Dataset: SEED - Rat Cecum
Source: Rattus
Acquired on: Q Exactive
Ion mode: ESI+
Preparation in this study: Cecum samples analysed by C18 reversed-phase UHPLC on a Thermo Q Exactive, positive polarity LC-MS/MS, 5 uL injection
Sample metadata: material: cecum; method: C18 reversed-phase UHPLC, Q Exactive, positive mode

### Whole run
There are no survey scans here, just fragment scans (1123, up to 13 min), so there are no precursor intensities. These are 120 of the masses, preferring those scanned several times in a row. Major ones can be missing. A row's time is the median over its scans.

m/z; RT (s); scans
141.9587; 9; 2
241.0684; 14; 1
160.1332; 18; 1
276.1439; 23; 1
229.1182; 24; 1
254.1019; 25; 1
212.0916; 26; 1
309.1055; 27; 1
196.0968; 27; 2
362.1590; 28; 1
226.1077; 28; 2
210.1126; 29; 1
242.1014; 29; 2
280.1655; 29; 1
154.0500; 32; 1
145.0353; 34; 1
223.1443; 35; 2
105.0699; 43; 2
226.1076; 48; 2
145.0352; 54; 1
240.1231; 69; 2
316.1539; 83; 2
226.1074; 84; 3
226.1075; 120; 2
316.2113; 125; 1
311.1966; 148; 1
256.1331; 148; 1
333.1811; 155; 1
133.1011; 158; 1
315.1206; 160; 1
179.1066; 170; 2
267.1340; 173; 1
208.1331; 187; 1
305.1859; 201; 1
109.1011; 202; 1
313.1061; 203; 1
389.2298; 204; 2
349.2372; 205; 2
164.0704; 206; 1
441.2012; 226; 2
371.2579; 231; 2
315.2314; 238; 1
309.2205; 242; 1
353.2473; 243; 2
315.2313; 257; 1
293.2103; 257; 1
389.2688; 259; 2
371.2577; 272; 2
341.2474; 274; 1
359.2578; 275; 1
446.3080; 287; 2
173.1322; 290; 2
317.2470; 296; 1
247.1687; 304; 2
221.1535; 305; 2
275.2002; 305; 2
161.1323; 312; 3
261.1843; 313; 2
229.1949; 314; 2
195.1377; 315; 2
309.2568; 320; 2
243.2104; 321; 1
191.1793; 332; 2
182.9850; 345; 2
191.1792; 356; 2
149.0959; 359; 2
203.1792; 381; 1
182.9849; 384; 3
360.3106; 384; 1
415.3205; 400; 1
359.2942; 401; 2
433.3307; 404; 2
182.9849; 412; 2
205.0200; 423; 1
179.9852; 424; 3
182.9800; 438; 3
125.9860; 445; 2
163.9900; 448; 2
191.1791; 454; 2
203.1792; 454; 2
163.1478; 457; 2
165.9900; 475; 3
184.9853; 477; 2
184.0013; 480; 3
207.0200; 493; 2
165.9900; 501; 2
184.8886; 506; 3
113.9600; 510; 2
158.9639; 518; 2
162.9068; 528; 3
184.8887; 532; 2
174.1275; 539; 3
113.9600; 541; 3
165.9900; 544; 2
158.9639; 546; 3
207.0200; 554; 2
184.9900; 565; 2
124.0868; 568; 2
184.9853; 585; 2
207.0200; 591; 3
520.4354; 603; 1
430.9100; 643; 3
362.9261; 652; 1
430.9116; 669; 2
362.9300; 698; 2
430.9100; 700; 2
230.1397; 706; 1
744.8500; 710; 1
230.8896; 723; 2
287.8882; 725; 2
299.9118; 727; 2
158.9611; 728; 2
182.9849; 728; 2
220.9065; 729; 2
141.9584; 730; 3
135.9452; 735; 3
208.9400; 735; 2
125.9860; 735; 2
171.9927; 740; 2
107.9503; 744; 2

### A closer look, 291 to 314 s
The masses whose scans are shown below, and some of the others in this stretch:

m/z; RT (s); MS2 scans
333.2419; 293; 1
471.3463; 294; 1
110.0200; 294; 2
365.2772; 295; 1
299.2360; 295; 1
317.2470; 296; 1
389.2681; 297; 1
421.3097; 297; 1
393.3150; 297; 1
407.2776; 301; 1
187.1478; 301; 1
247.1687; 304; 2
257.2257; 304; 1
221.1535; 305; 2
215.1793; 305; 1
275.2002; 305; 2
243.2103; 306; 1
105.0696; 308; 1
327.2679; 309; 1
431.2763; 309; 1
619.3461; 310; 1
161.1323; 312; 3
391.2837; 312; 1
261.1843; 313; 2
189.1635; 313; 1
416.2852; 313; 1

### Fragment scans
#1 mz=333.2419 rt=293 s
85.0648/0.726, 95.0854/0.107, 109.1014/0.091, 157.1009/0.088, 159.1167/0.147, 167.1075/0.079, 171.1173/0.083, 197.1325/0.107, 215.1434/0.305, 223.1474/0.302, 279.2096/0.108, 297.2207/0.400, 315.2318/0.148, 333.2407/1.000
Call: Ion formula C21H33O3+; adduct and structure open. Estimated probability 1.00.
Peak formulas, by exact mass: 333.2407 C21H33O3+ precursor | 315.2318 C21H31O2+ | 297.2207 C21H29O+ | 279.2096 C21H27+ | 215.1434 C15H19O+ | 171.1173 C13H15+ | 159.1167 C12H15+ | 157.1009 C12H13+ | 109.1014 C8H13+ | 95.0854 C7H11+ | 85.0648 C5H9O+

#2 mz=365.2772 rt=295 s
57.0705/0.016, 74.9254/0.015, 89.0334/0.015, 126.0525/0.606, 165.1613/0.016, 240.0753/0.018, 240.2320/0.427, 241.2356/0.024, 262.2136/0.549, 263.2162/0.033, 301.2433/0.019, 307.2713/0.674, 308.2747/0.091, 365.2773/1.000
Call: [M+Na]+ of C19H38N2O3: Lauramidopropyl betaine, CCCCCCCCCCCC(=O)NCCC[N+](C)(C)CC(=O)[O-], or an isomer much like it. Estimated probability 0.93. Class: Carboxylic acids and derivatives.
Peak formulas, by exact mass: 365.2773 C19H38N2NaO3+ precursor | 307.2713 C17H36N2NaO+ | 262.2136 C15H29NNaO+ | 240.2320 C15H30NO+ | 126.0525 C4H9NNaO2+

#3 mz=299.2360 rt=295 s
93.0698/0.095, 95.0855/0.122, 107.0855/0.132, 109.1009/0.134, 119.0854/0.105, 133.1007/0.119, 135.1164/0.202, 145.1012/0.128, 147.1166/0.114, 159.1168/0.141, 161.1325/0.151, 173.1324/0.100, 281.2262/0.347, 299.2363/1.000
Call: Ion formula C21H31O+; adduct and structure open. Estimated probability 1.00. Class: Steroids and steroid derivatives.
Peak formulas, by exact mass: 299.2363 C21H31O+ precursor | 281.2262 C21H29+ | 173.1324 C13H17+ | 161.1325 C12H17+ | 159.1168 C12H15+ | 147.1166 C11H15+ | 145.1012 C11H13+ | 135.1164 C10H15+ | 133.1007 C10H13+ | 119.0854 C9H11+ | 109.1009 C8H13+ | 107.0855 C8H11+ | 95.0855 C7H11+ | 93.0698 C7H9+

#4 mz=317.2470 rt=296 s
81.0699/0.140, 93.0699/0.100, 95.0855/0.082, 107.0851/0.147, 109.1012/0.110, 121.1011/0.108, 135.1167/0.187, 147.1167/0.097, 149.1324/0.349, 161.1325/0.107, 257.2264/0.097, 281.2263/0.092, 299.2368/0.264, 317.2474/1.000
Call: Ion formula C21H33O2+; adduct and structure open. Estimated probability 1.00.
Peak formulas, by exact mass: 317.2474 C21H33O2+ precursor | 299.2368 C21H31O+ | 281.2263 C21H29+ | 257.2264 C19H29+ | 161.1325 C12H17+ | 149.1324 C11H17+ | 147.1167 C11H15+ | 135.1167 C10H15+ | 121.1011 C9H13+ | 109.1012 C8H13+ | 107.0851 C8H11+ | 95.0855 C7H11+ | 93.0699 C7H9+ | 81.0699 C6H9+

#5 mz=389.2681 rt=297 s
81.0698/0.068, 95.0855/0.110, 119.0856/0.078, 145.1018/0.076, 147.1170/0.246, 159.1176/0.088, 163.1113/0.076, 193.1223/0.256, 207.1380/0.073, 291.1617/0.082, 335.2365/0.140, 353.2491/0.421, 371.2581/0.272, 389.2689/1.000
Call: Ion formula C24H37O4+; adduct and structure open. Estimated probability 1.00.
Peak formulas, by exact mass: 389.2689 C24H37O4+ precursor | 371.2581 C24H35O3+ | 335.2365 C24H31O+ | 207.1380 C13H19O2+ | 193.1223 C12H17O2+ | 163.1113 C11H15O+ | 159.1176 C12H15+ | 147.1170 C11H15+ | 145.1018 C11H13+ | 119.0856 C9H11+ | 95.0855 C7H11+ | 81.0698 C6H9+
Ranked candidates for C24H36O4 [M+H]+: 3beta-Hydroxy-11-oxo-5beta-chol-8-en-24-oic Acid, CC(CCC(=O)O)C1CCC2C3=C(C(=O)CC21C)C1(C)CCC(O)CC1CC3, p=0.18 | 3beta-Hydroxy-7-oxochol-5-en-24-oic Acid, CC(CCC(=O)O)C1CCC2C3C(=O)C=C4CC(O)CCC4(C)C3CCC12C, p=0.09 | 3,6-Diketocholanic acid, CC(CCC(=O)O)C1CCC2C3CC(=O)C4CC(=O)CCC4(C)C3CCC12C, p=0.04 | not listed, p=0.69

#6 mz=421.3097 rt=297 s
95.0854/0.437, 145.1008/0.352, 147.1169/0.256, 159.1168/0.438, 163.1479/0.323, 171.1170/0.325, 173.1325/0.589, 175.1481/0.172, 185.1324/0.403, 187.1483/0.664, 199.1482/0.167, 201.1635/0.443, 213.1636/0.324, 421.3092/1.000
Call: Ion formula C29H41O2+; adduct and structure open. Estimated probability 0.99.
Peak formulas, by exact mass: 421.3092 C29H41O2+ precursor | 213.1636 C16H21+ | 201.1635 C15H21+ | 199.1482 C15H19+ | 187.1483 C14H19+ | 185.1324 C14H17+ | 175.1481 C13H19+ | 173.1325 C13H17+ | 171.1170 C13H15+ | 163.1479 C12H19+ | 159.1168 C12H15+ | 147.1169 C11H15+ | 145.1008 C11H13+ | 95.0854 C7H11+

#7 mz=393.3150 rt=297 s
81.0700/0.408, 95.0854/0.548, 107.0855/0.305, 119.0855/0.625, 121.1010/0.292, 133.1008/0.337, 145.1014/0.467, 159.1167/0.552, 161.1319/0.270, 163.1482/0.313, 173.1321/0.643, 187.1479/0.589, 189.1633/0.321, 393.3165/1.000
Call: Ion formula C28H41O+; adduct and structure open. Estimated probability 0.99.
Peak formulas, by exact mass: 393.3165 C28H41O+ precursor | 189.1633 C14H21+ | 187.1479 C14H19+ | 173.1321 C13H17+ | 163.1482 C12H19+ | 161.1319 C12H17+ | 159.1167 C12H15+ | 145.1014 C11H13+ | 133.1008 C10H13+ | 121.1010 C9H13+ | 119.0855 C9H11+ | 107.0855 C8H11+ | 95.0854 C7H11+ | 81.0700 C6H9+

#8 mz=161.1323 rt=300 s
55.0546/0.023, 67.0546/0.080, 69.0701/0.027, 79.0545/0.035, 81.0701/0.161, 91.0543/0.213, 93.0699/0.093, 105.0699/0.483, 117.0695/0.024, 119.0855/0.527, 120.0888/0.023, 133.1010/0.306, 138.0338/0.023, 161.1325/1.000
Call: Ion formula C12H17+; adduct and structure open. Estimated probability 0.99.
Peak formulas, by exact mass: 161.1325 C12H17+ precursor | 133.1010 C10H13+ | 119.0855 C9H11+ | 117.0695 C9H9+ | 105.0699 C8H9+ | 93.0699 C7H9+ | 91.0543 C7H7+ | 81.0701 C6H9+ | 79.0545 C6H7+ | 69.0701 C5H9+ | 67.0546 C5H7+ | 55.0546 C4H7+

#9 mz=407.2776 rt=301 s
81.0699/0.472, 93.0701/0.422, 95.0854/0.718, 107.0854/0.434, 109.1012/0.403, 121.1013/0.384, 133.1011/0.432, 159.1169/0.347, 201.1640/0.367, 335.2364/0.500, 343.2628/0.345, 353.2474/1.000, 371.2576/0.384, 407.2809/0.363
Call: Likely formula C24H38O5 ([M+H]+, ion C24H39O5+). Estimated probability 0.95. Class: Steroids and steroid derivatives.
Peak formulas, by exact mass: 407.2809 C24H39O5+ precursor | 371.2576 C24H35O3+ | 353.2474 C24H33O2+ | 343.2628 C23H35O2+ | 335.2364 C24H31O+ | 201.1640 C15H21+ | 159.1169 C12H15+ | 133.1011 C10H13+ | 121.1013 C9H13+ | 109.1012 C8H13+ | 107.0854 C8H11+ | 95.0854 C7H11+ | 93.0701 C7H9+ | 81.0699 C6H9+
Ranked candidates for C24H38O5 [M+H]+: CC(CCC(=O)O)C1CCC2C3C(=O)C(O)C4CC(O)CCC4(C)C3CCC12C, p=0.14 | 3alpha,12beta-Dihydroxy-11-oxo-5beta-cholan-24-oic Acid, CC(CCC(=O)O)C1CCC2C3CCC4CC(O)CCC4(C)C3C(=O)C(O)C12C, p=0.06 | 7-Ketodeoxycholic acid, CC(CCC(=O)O)C1CCC2C3C(=O)CC4CC(O)CCC4(C)C3CC(O)C12C, p=0.04 | CC(CCC(=O)O)C1CCC2C3CCC4CC(O)CCC4(C)C3CC(=O)OC12C, p=0.04 | not listed, p=0.72

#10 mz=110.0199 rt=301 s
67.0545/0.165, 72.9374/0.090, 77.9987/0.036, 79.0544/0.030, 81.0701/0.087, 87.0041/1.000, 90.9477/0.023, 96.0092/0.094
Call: Reads as inorganic or metal-containing ion. This scan alone may not settle the call. Estimated probability 0.90.

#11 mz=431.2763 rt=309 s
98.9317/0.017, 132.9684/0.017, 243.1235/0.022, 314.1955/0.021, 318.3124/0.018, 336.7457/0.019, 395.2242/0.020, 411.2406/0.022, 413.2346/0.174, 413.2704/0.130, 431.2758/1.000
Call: Best ion formula, uncertain: C24H40NaO5+. This scan alone may not settle the call.

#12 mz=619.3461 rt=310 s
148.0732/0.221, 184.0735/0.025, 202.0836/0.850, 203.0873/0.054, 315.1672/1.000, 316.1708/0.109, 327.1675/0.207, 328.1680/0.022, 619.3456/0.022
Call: Likely Stercobilinogen, CCC1C(=O)NC(Cc2[nH]c(Cc3[nH]c(CC4NC(=O)C(C)C4CC)c(C)c3CCC(=O)O)c(CCC(=O)O)c2C)C1C (C33H48N4O6, [M+Na]+). Estimated probability 0.77.
Peak formulas, by exact mass: 619.3456 C33H48N4NaO6+ precursor | 202.0836 C10H13NNaO2+ | 148.0732 C7H11NNaO+
Ranked candidates for C33H48N4O6 [M+Na]+: Stercobilinogen, CCC1C(=O)NC(Cc2[nH]c(Cc3[nH]c(CC4NC(=O)C(C)C4CC)c(C)c3CCC(=O)O)c(CCC(=O)O)c2C)C1C, p=0.77 | not listed, p=0.23

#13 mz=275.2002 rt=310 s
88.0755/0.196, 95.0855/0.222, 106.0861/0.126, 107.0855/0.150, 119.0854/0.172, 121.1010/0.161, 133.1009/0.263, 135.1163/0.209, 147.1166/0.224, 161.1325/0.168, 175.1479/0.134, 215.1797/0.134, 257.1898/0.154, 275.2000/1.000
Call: Losses from the precursor: H2O to 257.1898, C2H4O2 to 215.1797. By mass alone: 161.1325 C12H17+, 147.1166 C11H15+, 135.1163 C10H15+, 133.1009 C10H13+, 121.1010 C9H13+, 119.0854 C9H11+, 107.0855 C8H11+, 95.0855 C7H11+.

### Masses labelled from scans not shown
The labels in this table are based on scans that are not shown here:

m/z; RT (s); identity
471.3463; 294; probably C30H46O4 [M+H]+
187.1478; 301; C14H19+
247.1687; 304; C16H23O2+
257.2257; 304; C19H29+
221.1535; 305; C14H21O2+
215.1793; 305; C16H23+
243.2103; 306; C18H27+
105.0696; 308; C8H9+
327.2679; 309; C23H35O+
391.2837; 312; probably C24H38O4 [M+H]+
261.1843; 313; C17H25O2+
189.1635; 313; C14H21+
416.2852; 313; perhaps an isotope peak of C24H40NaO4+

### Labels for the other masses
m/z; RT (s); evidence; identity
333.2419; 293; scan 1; C21H33O3+
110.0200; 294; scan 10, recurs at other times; probably an inorganic or metal-containing ion (perhaps background, or a peak's tail)
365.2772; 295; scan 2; Lauramidopropyl betaine or an isomer, C19H38N2O3 [M+Na]+, usually a lab contaminant
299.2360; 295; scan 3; C21H31O+
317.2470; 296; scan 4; C21H33O2+
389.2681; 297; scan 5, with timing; probably [M+H-H2O]+ of the molecule that gives 407.2776 (C24H38O5)
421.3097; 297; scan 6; C29H41O2+
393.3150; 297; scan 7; C28H41O+
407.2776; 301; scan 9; probably C24H38O5 [M+H]+
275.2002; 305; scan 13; no label
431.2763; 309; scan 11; tentatively C24H40NaO5+
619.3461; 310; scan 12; likely Stercobilinogen, C33H48N4O6 [M+Na]+
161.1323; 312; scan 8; C12H17+

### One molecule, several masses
- At 301 s, 2 masses probably come from one molecule, C24H38O5: 407.2776 [M+H]+ and 389.2681 [M+H-H2O]+.